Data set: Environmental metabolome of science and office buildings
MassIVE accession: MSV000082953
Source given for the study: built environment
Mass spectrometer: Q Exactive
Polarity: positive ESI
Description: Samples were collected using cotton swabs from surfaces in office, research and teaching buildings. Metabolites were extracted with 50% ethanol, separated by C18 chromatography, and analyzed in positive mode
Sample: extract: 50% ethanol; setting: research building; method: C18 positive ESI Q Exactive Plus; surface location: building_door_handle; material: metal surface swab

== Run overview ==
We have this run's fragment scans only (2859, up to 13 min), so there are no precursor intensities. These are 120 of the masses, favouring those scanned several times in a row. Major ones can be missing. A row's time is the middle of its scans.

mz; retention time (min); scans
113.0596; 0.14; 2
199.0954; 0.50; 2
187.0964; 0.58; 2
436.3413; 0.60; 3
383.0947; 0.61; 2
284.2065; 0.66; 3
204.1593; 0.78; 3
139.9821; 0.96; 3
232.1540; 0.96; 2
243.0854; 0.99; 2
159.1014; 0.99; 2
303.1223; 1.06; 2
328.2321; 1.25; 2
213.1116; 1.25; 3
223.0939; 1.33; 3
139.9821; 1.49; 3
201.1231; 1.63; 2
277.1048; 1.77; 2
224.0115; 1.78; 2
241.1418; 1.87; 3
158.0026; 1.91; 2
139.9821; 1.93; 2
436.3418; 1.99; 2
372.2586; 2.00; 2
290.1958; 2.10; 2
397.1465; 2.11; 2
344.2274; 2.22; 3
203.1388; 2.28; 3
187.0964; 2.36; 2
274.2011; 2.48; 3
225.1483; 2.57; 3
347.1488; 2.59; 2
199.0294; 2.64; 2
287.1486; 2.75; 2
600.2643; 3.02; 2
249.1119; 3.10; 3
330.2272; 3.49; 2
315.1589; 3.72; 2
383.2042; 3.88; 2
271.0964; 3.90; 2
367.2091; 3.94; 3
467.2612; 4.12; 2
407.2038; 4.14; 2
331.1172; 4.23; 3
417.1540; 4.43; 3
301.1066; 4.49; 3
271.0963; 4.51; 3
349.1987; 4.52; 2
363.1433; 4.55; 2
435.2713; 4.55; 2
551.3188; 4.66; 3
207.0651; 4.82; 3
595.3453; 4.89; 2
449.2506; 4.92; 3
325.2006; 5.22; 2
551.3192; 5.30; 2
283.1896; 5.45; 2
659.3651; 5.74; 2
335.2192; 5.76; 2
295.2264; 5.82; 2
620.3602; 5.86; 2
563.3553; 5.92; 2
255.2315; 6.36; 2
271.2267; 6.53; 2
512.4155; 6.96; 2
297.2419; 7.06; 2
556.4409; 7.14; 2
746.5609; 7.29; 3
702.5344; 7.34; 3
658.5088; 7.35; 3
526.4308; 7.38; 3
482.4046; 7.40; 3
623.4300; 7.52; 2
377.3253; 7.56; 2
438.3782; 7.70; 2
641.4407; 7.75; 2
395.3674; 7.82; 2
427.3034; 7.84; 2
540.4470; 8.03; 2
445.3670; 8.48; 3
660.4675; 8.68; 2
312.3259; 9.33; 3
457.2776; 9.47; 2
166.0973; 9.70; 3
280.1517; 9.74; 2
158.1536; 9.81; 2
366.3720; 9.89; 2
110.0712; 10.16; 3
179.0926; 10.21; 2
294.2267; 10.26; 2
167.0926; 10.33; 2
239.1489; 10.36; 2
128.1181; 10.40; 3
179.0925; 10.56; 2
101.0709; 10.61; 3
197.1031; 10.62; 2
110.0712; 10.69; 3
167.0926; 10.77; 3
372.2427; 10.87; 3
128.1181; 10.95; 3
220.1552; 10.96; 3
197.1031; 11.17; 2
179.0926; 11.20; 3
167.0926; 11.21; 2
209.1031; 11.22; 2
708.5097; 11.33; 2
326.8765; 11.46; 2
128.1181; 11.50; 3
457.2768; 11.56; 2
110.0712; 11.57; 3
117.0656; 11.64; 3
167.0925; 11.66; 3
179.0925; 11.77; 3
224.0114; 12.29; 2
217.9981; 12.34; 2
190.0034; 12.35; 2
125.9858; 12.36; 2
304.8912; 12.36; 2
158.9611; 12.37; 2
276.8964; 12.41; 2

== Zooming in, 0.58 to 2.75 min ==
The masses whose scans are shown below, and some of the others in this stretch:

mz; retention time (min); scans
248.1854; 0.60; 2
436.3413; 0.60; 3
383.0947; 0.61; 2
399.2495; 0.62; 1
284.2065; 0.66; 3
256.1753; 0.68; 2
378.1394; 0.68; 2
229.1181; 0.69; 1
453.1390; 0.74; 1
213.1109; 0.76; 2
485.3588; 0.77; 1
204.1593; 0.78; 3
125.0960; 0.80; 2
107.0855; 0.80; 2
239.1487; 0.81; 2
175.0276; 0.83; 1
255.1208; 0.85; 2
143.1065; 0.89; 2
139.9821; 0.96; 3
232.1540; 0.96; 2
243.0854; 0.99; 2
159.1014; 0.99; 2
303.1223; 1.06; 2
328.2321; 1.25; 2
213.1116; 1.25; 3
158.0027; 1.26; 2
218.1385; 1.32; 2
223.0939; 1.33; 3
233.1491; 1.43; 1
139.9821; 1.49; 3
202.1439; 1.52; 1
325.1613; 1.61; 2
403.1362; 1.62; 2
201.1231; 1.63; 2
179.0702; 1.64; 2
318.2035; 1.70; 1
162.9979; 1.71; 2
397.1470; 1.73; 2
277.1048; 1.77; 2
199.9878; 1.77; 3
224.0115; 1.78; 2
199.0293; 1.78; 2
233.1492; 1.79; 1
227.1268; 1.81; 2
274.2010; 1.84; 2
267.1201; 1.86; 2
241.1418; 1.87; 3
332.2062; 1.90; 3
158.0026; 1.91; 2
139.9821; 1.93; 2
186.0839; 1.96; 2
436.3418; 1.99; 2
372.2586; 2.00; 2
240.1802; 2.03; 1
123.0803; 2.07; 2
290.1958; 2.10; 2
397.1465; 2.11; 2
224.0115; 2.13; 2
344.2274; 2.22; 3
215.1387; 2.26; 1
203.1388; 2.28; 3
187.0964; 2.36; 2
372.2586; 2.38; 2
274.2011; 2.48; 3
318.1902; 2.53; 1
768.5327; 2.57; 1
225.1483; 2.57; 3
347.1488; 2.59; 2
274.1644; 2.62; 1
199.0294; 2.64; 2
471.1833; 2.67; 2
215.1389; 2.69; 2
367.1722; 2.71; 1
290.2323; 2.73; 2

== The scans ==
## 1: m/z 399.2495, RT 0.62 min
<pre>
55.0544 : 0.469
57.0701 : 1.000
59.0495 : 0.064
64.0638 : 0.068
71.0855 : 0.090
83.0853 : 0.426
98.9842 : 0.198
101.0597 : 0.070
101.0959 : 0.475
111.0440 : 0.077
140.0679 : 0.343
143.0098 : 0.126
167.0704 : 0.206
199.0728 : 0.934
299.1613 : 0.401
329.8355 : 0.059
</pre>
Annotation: Composition C18H40O7P+; not identified further.
Fragment ions: 299.1613 C12H28O6P+ (loss of C6H12O); 199.0728 C6H16O5P+; 167.0704 C9H11O3+; 143.0098 C2H8O5P+; 111.0440 C6H7O2+; 101.0959 C6H13O+; 101.0597 C5H9O2+; 98.9842 H4O4P+; 83.0853 C6H11+; 71.0855 C5H11+; 59.0495 C3H7O+; 57.0701 C4H9+; 55.0544 C4H7+

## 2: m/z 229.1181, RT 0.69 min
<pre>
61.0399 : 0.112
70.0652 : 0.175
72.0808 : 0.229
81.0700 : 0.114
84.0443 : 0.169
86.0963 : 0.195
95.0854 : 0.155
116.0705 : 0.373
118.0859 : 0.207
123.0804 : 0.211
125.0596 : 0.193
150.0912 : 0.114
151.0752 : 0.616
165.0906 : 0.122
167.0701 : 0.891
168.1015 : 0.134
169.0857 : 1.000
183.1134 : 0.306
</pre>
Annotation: Tentative composition C10H17N2O4+.
Fragment ions: 183.1134 C9H15N2O2+ (loss of CH2O2); 169.0857 C9H13O3+ (loss of CH4N2O); 168.1015 C9H14NO2+ (loss of CH3NO2); 167.0701 C9H11O3+ (loss of CH6N2O); 151.0752 C9H11O2+ (loss of CH6N2O2); 150.0912 C9H12NO+ (loss of CH5NO3); 125.0596 C7H9O2+ (loss of C3H8N2O2); 123.0804 C8H11O+ (loss of C2H6N2O3); 118.0859 C5H12NO2+ (loss of C5H5NO2); 116.0705 C5H10NO2+ (loss of C5H7NO2); 95.0854 C7H11+ (loss of C3H6N2O4); 86.0963 C5H12N+ (loss of C5H5NO4); 84.0443 C4H6NO+ (loss of C6H11NO3); 81.0700 C6H9+ (loss of C4H8N2O4); 72.0808 C4H10N+ (loss of C6H7NO4); 70.0652 C4H8N+ (loss of C6H9NO4)

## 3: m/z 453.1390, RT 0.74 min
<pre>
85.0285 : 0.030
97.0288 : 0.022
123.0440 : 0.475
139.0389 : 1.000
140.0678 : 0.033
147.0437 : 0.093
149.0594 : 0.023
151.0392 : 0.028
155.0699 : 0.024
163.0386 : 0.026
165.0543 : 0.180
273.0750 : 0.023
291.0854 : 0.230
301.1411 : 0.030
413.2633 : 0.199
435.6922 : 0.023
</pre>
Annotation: Ion C21H25O11+, likely [M+H]+ of C21H24O11; structure open.
Structure candidates for C21H24O11 [M+H]+, most likely first: Catechin 7-O-glucopyranoside, OCC1OC(Oc2cc(O)c3c(c2)OC(c2ccc(O)c(O)c2)C(O)C3)C(O)C(O)C1O 0.50; Catechin-5-O-glucoside, OCC1OC(Oc2cc(O)cc3c2CC(O)C(c2ccc(O)c(O)c2)O3)C(O)C(O)C1O 0.17; Catechin 4'-O-glucopyranoside, OCC1OC(Oc2ccc(C3Oc4cc(O)cc(O)c4CC3O)cc2O)C(O)C(O)C1O 0.07; Catechin 3'-glucoside, OCC1OC(Oc2cc(C3Oc4cc(O)cc(O)c4CC3O)ccc2O)C(O)C(O)C1O 0.05; none of these 0.21
Fragment ions: 291.0854 C15H15O6+ (loss of C6H10O5); 165.0543 C9H9O3+; 147.0437 C9H7O2+; 139.0389 C7H7O3+; 123.0440 C7H7O2+

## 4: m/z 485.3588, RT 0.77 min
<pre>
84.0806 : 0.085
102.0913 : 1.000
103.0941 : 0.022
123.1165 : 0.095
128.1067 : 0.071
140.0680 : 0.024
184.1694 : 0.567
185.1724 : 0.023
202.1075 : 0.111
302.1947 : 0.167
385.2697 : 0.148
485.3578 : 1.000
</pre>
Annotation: Ion C26H49N2O6+, likely [M+H]+ of C26H48N2O6; structure open.
Structure candidates for C26H48N2O6 [M+H]+, most likely first: CC1(C)CC(OC(=O)CCC(=O)OC2CC(C)(C)N(CCO)C(C)(C)C2)CC(C)(C)N1CCO 0.49; CCON1C(C)(C)CC(OC(=O)CCC(=O)OC2CC(C)(C)N(OCC)C(C)(C)C2)CC1(C)C 0.05; none of these 0.46
Fragment ions: 485.3578 C26H49N2O6+ precursor; 385.2697 C20H37N2O5+ (loss of C6H12O); 302.1947 C15H28NO5+ (loss of C11H21NO); 202.1075 C9H16NO4+; 184.1694 C11H22NO+; 128.1067 C7H14NO+; 123.1165 C9H15+; 102.0913 C5H12NO+; 84.0806 C5H10N+

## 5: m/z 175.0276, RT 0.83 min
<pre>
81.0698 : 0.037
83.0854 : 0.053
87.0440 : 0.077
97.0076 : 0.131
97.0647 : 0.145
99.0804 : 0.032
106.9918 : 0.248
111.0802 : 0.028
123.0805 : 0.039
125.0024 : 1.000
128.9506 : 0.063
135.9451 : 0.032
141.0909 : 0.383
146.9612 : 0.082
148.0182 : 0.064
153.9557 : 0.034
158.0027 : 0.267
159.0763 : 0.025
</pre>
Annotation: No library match. No confident formula. By mass alone: 87.0440 C4H7O2+.

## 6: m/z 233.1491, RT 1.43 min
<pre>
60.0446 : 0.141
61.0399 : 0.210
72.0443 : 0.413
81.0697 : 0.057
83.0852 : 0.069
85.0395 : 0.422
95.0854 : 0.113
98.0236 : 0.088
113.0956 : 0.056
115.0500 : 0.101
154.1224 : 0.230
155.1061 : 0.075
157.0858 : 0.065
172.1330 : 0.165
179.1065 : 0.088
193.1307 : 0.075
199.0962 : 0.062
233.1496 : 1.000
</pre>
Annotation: Composition C10H21N2O4+; not identified further.
Fragment ions: 233.1496 C10H21N2O4+ precursor; 172.1330 C9H18NO2+ (loss of CH3NO2); 157.0858 C8H13O3+ (loss of C2H8N2O); 155.1061 C9H15O2+ (loss of CH6N2O2); 154.1224 C9H16NO+ (loss of CH5NO3); 115.0500 C4H7N2O2+ (loss of C6H14O2); 113.0956 C7H13O+ (loss of C3H8N2O3); 98.0236 C4H4NO2+; 95.0854 C7H11+ (loss of C3H10N2O4); 85.0395 C3H5N2O+ (loss of C7H16O3); 83.0852 C6H11+ (loss of C4H10N2O4); 81.0697 C6H9+ (loss of C4H12N2O4); 72.0443 C3H6NO+ (loss of C7H15NO3); 60.0446 C2H6NO+ (loss of C8H15NO3)

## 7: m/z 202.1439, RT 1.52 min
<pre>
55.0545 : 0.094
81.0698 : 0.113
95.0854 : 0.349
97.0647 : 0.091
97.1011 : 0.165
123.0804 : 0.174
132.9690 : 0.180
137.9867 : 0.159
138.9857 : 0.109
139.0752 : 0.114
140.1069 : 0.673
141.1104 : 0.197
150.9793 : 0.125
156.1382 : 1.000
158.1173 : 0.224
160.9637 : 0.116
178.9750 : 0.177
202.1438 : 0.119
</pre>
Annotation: Composition C10H20NO3+; not identified further.
Fragment ions: 202.1438 C10H20NO3+ precursor; 158.1173 C8H16NO2+ (loss of C2H4O); 156.1382 C9H18NO+ (loss of CH2O2); 140.1069 C8H14NO+ (loss of C2H6O2); 139.0752 C8H11O2+; 123.0804 C8H11O+; 97.1011 C7H13+ (loss of C3H7NO3); 97.0647 C6H9O+ (loss of C4H11NO2); 95.0854 C7H11+ (loss of C3H9NO3); 81.0698 C6H9+ (loss of C4H11NO3); 55.0545 C4H7+ (loss of C6H13NO3)

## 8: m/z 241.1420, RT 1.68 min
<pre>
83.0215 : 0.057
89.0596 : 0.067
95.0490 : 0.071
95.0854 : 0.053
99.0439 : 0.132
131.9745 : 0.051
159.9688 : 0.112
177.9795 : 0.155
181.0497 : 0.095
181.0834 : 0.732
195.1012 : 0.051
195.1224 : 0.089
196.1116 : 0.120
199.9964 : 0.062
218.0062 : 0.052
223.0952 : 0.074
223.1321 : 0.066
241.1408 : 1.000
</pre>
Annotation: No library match. No confident formula. By mass alone: 99.0439 C5H7O2+, 95.0854 C7H11+, 95.0490 C6H7O+, 89.0596 C4H9O2+.

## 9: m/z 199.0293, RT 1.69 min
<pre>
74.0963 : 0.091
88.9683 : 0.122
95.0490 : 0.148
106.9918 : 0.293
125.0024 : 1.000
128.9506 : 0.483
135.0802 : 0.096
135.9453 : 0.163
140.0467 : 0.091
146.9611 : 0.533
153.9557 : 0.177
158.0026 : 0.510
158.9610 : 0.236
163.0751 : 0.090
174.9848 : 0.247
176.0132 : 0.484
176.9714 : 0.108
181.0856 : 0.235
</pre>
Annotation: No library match. No confident formula.

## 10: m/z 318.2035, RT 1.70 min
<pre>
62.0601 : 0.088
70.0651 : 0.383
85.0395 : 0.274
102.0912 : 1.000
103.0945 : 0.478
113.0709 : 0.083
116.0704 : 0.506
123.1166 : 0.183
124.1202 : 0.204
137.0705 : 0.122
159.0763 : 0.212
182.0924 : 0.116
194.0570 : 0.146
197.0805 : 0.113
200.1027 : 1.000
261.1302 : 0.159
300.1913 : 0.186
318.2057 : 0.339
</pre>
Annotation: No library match. No confident formula. By mass alone: 159.0763 C6H11N2O3+, 123.1166 C9H15+, 116.0704 C5H10NO2+, 113.0709 C5H9N2O+, 102.0912 C5H12NO+, 85.0395 C3H5N2O+, 70.0651 C4H8N+, 62.0601 C2H8NO+.

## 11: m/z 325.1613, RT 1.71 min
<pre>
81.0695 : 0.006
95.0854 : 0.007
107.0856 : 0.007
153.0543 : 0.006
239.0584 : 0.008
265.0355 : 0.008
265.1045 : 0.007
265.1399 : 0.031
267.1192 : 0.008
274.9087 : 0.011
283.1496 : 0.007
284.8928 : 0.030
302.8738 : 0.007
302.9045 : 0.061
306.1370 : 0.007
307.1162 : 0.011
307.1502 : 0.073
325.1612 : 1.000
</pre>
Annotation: Ion C15H26NaO6+, likely [M+Na]+ of C15H26O6; structure open.

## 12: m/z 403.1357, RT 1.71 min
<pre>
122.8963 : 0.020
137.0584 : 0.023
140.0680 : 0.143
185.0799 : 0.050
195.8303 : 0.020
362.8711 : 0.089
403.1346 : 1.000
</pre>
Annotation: Tentative composition C19H24NaO8+. This ion alone may not settle the call.

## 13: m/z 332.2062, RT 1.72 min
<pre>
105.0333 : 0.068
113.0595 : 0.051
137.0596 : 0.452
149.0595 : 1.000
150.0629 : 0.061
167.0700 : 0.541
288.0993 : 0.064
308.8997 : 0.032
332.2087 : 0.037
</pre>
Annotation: Ion C16H30NO6+, likely [M+NH4]+ of C16H26O6; structure open. A better scan would help confirm this.
Fragment ions: 332.2087 C16H30NO6+ precursor; 167.0700 C9H11O3+; 149.0595 C9H9O2+; 137.0596 C8H9O2+; 113.0595 C6H9O2+; 105.0333 C7H5O+

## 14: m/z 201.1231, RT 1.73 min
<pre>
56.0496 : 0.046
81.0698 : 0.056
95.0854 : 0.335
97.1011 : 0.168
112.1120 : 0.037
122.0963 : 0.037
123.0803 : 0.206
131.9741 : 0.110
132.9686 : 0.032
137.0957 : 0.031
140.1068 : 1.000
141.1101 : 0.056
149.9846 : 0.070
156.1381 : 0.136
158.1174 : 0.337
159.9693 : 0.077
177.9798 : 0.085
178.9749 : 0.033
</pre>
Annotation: Composition C9H17N2O3+; not identified further.
Fragment ions: 158.1174 C8H16NO2+ (loss of HNCO); 140.1068 C8H14NO+ (loss of CH3NO2); 123.0803 C8H11O+ (loss of CH6N2O2); 97.1011 C7H13+ (loss of C2H4N2O3); 95.0854 C7H11+ (loss of C2H6N2O3); 81.0698 C6H9+ (loss of C3H8N2O3); 56.0496 C3H6N+ (loss of C6H11NO3)

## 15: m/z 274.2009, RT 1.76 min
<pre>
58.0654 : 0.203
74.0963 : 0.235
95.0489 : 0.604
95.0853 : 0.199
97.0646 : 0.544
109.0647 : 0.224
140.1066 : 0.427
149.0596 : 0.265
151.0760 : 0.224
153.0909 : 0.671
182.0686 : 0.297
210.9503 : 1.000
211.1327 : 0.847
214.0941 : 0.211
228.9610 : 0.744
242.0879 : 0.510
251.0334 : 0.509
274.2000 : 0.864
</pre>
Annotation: Tentative composition C14H28NO4+.
Fragment ions: 274.2000 C14H28NO4+ precursor; 211.1327 C12H19O3+; 149.0596 C9H9O2+; 109.0647 C7H9O+; 97.0646 C6H9O+ (loss of C8H19NO3); 95.0853 C7H11+ (loss of C7H17NO4); 95.0489 C6H7O+

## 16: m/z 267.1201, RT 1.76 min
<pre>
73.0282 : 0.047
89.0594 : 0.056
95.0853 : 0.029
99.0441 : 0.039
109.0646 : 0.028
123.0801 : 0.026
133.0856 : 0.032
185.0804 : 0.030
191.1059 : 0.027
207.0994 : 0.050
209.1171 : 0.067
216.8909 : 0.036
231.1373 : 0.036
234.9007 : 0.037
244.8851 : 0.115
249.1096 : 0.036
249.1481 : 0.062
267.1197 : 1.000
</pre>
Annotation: Ion C12H20NaO5+, likely [M+Na]+ of C12H20O5; structure open. A better scan would help confirm this.
Fragment ions: 267.1197 C12H20NaO5+ precursor; 249.1096 C12H18NaO4+ (loss of H2O); 209.1171 C12H17O3+; 207.0994 C10H16NaO3+ (loss of C2H4O2); 191.1059 C12H15O2+; 185.0804 C9H13O4+ (loss of C3H7NaO); 133.0856 C6H13O3+ (loss of C6H7NaO2); 123.0801 C8H11O+ (loss of C4H9NaO4); 109.0646 C7H9O+ (loss of C5H11NaO4); 99.0441 C5H7O2+ (loss of C7H13NaO3); 95.0853 C7H11+ (loss of C5H9NaO5); 89.0594 C4H9O2+ (loss of C8H11NaO3); 73.0282 C3H5O2+ (loss of C9H15NaO3)

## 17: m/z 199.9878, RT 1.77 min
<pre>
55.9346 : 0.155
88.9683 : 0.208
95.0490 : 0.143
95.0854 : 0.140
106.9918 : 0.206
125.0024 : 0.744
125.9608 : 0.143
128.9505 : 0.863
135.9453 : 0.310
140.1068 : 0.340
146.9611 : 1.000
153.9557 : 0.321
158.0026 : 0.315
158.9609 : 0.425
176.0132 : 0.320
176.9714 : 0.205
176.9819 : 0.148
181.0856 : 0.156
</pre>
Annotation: Probably not a sample metabolite as such: iron adduct ion, FeC5H8N2O3+.

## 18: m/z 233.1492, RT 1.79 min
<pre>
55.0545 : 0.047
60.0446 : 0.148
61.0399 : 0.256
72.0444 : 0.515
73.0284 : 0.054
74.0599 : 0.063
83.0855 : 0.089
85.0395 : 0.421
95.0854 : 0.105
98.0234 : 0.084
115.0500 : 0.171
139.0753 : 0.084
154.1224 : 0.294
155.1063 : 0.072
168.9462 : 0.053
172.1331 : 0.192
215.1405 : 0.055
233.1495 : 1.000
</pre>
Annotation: Ion C10H21N2O4+, likely [M+H]+ of C10H20N2O4; structure open.
Fragment ions: 233.1495 C10H21N2O4+ precursor; 172.1331 C9H18NO2+ (loss of CH3NO2); 155.1063 C9H15O2+ (loss of CH6N2O2); 154.1224 C9H16NO+ (loss of CH5NO3); 139.0753 C8H11O2+; 115.0500 C4H7N2O2+ (loss of C6H14O2); 98.0234 C4H4NO2+; 95.0854 C7H11+ (loss of C3H10N2O4); 85.0395 C3H5N2O+ (loss of C7H16O3); 83.0855 C6H11+ (loss of C4H10N2O4); 74.0599 C3H8NO+ (loss of C7H13NO3); 73.0284 C3H5O2+ (loss of C7H16N2O2); 72.0444 C3H6NO+ (loss of C7H15NO3); 60.0446 C2H6NO+ (loss of C8H15NO3); 55.0545 C4H7+ (loss of C6H14N2O4)

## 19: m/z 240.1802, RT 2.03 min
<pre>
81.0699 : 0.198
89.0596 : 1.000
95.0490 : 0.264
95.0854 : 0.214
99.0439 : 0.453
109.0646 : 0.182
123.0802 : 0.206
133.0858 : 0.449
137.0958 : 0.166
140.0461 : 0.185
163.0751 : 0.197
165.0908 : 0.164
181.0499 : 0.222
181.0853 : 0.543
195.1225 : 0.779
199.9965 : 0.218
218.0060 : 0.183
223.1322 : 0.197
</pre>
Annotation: Ion C10H26NO5+, likely [M+NH4]+ of C10H22O5; structure open.
Fragment ions: 195.1225 C8H19O5+ (loss of C2H7N); 137.0958 C9H13O+; 123.0802 C8H11O+; 109.0646 C7H9O+; 99.0439 C5H7O2+; 95.0854 C7H11+; 95.0490 C6H7O+; 89.0596 C4H9O2+; 81.0699 C6H9+

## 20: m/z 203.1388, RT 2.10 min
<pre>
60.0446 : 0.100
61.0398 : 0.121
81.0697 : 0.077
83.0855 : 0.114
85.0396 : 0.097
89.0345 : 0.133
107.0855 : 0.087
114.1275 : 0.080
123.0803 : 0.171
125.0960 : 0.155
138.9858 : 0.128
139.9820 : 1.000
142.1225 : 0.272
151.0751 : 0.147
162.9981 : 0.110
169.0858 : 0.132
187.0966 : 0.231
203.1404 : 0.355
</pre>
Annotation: Tentative composition C9H19N2O3+. Much of the strong signal is not assigned to this ion.

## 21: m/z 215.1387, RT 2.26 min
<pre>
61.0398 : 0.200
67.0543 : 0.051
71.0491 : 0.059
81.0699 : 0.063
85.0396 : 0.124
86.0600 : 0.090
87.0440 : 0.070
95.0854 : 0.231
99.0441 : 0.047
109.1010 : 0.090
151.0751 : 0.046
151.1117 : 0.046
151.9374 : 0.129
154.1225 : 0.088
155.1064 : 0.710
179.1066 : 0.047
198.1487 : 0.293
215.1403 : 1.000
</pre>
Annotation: Ion C10H19N2O3+, likely [M+H]+ of C10H18N2O3; structure open.
Structure candidates for C10H18N2O3 [M+H]+, most likely first: Dethiobiotin, CC1NC(=O)NC1CCCCCC(=O)O 0.15; none of these 0.85
Fragment ions: 215.1403 C10H19N2O3+ precursor; 155.1064 C9H15O2+ (loss of CH4N2O); 154.1225 C9H16NO+ (loss of CH3NO2); 151.0751 C9H11O2+; 109.1010 C8H13+ (loss of C2H6N2O3); 99.0441 C5H7O2+ (loss of C5H12N2O); 95.0854 C7H11+ (loss of C3H8N2O3); 87.0440 C4H7O2+ (loss of C6H12N2O); 86.0600 C4H8NO+ (loss of C6H11NO2); 85.0396 C3H5N2O+ (loss of C7H14O2); 81.0699 C6H9+ (loss of C4H10N2O3); 71.0491 C4H7O+ (loss of C6H12N2O2); 67.0543 C5H7+ (loss of C5H12N2O3)

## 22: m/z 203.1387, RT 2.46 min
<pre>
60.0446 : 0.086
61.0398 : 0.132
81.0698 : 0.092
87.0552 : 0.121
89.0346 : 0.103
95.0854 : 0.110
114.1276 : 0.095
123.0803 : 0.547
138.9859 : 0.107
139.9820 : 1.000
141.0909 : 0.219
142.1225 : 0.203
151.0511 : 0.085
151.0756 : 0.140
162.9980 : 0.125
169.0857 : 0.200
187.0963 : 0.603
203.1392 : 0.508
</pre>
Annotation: Tentative composition C9H19N2O3+. Much of the strong signal is not assigned to this ion.

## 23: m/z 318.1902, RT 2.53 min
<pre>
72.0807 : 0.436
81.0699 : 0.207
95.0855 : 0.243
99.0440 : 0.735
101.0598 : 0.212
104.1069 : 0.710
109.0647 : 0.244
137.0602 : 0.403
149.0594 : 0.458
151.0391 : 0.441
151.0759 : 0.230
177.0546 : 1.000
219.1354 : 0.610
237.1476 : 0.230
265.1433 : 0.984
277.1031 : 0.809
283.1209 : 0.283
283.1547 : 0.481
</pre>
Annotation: Tentative composition C15H28NO6+. A better scan would help confirm this.
Fragment ions: 283.1547 C15H23O5+ (loss of H2O + NH3); 265.1433 C15H21O4+ (loss of 2 H2O + NH3); 237.1476 C14H21O3+; 151.0759 C9H11O2+; 151.0391 C8H7O3+; 149.0594 C9H9O2+; 137.0602 C8H9O2+; 109.0647 C7H9O+; 101.0598 C5H9O2+; 99.0440 C5H7O2+; 95.0855 C7H11+; 81.0699 C6H9+

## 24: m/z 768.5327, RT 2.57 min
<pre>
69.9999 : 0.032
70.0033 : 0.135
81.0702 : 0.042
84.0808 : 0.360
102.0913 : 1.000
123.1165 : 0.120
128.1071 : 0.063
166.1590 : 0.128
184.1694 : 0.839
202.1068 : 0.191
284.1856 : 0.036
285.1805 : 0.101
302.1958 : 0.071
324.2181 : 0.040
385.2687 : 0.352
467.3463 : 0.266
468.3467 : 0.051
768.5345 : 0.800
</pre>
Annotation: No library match. No confident formula. By mass alone: 166.1590 C11H20N+, 128.1071 C7H14NO+, 123.1165 C9H15+, 102.0913 C5H12NO+, 84.0808 C5H10N+.

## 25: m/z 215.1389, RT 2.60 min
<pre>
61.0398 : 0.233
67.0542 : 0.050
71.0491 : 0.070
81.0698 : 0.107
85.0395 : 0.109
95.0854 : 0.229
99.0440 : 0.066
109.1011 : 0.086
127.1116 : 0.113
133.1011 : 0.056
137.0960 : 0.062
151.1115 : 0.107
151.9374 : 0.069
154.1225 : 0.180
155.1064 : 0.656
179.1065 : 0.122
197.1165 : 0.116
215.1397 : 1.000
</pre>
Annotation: Ion C10H19N2O3+, likely [M+H]+ of C10H18N2O3; structure open.
Structure candidates for C10H18N2O3 [M+H]+, most likely first: Dethiobiotin, CC1NC(=O)NC1CCCCCC(=O)O 0.33; none of these 0.67
Fragment ions: 215.1397 C10H19N2O3+ precursor; 155.1064 C9H15O2+ (loss of CH4N2O); 154.1225 C9H16NO+ (loss of CH3NO2); 137.0960 C9H13O+ (loss of CH6N2O2); 127.1116 C8H15O+ (loss of C2H4N2O2); 109.1011 C8H13+ (loss of C2H6N2O3); 99.0440 C5H7O2+ (loss of C5H12N2O); 95.0854 C7H11+ (loss of C3H8N2O3); 85.0395 C3H5N2O+ (loss of C7H14O2); 81.0698 C6H9+ (loss of C4H10N2O3); 71.0491 C4H7O+ (loss of C6H12N2O2); 67.0542 C5H7+ (loss of C5H12N2O3)

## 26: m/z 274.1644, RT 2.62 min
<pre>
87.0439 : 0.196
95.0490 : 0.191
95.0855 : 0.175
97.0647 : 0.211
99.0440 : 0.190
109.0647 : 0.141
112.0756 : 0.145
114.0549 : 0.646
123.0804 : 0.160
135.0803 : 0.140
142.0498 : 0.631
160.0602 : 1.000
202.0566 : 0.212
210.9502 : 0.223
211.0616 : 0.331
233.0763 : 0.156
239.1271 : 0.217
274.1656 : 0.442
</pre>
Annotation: Composition C13H24NO5+; not identified further.
Fragment ions: 274.1656 C13H24NO5+ precursor; 239.1271 C13H19O4+ (loss of H2O + NH3); 160.0602 C6H10NO4+ (loss of C7H14O); 135.0803 C9H11O+; 123.0804 C8H11O+ (loss of C5H13NO4); 109.0647 C7H9O+ (loss of C6H15NO4); 99.0440 C5H7O2+ (loss of C8H17NO3); 97.0647 C6H9O+ (loss of C7H15NO4); 95.0855 C7H11+ (loss of C6H13NO5); 95.0490 C6H7O+ (loss of C7H17NO4); 87.0439 C4H7O2+ (loss of C9H17NO3)

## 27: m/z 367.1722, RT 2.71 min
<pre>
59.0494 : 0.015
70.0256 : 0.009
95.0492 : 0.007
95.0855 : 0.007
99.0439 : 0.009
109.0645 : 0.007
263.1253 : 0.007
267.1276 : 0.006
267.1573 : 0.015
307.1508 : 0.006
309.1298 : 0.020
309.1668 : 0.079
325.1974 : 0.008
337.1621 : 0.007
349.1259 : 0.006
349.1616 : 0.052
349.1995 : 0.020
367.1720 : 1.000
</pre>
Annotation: Ion C17H28NaO7+, likely [M+Na]+ of C17H28O7; structure open.
Fragment ions: 367.1720 C17H28NaO7+ precursor; 349.1616 C17H26NaO6+ (loss of H2O); 337.1621 C16H26NaO6+ (loss of CH2O); 309.1668 C15H26NaO5+ (loss of C2H2O2); 309.1298 C14H22NaO6+ (loss of C3H6O); 307.1508 C15H24NaO5+ (loss of C2H4O2); 267.1573 C13H24NaO4+ (loss of C4H4O3); 263.1253 C13H20NaO4+ (loss of C4H8O3); 109.0645 C7H9O+; 99.0439 C5H7O2+; 95.0855 C7H11+; 95.0492 C6H7O+; 59.0494 C3H7O+

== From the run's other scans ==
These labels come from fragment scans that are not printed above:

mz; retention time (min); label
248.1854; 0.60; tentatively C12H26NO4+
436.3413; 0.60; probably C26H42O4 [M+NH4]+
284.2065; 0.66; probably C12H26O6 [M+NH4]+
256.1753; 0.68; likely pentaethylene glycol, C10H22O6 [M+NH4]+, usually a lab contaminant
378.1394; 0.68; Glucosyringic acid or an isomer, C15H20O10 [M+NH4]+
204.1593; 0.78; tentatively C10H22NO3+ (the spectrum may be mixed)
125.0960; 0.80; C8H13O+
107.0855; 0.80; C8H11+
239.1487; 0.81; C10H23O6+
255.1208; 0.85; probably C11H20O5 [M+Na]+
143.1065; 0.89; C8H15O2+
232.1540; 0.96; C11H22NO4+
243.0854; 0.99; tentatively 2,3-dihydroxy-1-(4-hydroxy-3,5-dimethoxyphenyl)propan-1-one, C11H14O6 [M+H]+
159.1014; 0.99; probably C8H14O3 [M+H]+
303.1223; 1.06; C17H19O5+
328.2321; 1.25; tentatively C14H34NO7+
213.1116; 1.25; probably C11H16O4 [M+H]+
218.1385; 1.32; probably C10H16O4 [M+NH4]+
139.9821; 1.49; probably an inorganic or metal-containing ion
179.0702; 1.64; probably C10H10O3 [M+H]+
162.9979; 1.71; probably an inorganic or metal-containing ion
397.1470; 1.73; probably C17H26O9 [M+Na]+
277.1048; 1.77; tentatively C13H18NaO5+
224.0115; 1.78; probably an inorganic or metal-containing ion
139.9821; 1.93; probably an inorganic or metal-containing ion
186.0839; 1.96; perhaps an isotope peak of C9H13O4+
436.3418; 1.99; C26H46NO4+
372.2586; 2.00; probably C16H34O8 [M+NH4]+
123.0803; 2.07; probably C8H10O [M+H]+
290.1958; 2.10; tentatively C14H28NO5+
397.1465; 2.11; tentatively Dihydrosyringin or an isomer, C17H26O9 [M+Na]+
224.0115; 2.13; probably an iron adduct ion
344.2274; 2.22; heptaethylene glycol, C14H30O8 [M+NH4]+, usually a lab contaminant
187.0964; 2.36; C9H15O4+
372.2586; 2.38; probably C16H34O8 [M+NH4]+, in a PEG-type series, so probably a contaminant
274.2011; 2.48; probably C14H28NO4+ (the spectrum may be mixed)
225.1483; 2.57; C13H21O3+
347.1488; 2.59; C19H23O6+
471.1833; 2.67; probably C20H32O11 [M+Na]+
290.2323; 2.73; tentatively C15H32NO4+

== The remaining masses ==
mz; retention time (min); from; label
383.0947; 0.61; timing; probably [M+Na]+ of the molecule that gives 378.1394 (Glucosyringic acid or an isomer)
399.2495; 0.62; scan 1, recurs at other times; C18H40O7P+ (perhaps background, or a peak's tail)
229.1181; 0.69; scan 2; tentatively C10H17N2O4+
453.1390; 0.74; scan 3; probably C21H24O11 [M+H]+
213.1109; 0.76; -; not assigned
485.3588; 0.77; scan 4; probably C26H48N2O6 [M+H]+
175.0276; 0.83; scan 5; not assigned
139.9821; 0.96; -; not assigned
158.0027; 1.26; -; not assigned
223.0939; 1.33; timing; probably [M+Na]+ of the molecule that gives 218.1385 (C10H16O4)
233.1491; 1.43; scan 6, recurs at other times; C10H21N2O4+ (perhaps background, or a peak's tail)
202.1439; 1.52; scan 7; C10H20NO3+
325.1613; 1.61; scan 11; probably C15H26O6 [M+Na]+
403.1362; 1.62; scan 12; tentatively C19H24NaO8+
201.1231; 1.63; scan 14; C9H17N2O3+
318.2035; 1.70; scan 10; not assigned
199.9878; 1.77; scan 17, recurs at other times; probably an iron adduct ion (perhaps background, or a peak's tail)
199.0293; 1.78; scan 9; not assigned
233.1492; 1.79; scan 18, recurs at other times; probably C10H20N2O4 [M+H]+ (perhaps background, or a peak's tail)
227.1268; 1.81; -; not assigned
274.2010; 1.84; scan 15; tentatively C14H28NO4+
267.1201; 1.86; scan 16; probably C12H20O5 [M+Na]+
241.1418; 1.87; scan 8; not assigned
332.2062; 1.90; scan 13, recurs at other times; probably C16H26O6 [M+NH4]+ (perhaps background, or a peak's tail)
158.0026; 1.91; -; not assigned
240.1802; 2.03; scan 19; probably C10H22O5 [M+NH4]+
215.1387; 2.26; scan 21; probably C10H18N2O3 [M+H]+
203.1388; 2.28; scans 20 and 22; tentatively C9H19N2O3+ (the spectrum may be mixed)
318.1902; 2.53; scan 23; tentatively C15H28NO6+
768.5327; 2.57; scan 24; not assigned
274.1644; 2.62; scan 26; C13H24NO5+
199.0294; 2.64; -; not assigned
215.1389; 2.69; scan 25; probably C10H18N2O3 [M+H]+
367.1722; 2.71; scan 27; probably C17H28O7 [M+Na]+

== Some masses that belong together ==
- At 0.68 min, 2 masses probably come from one molecule, Glucosyringic acid or an isomer (C15H20O10): 378.1394 [M+NH4]+ and 383.0947 [M+Na]+.
- At 1.32 min, 2 masses probably come from one molecule, C10H16O4: 218.1385 [M+NH4]+ and 223.0939 [M+Na]+.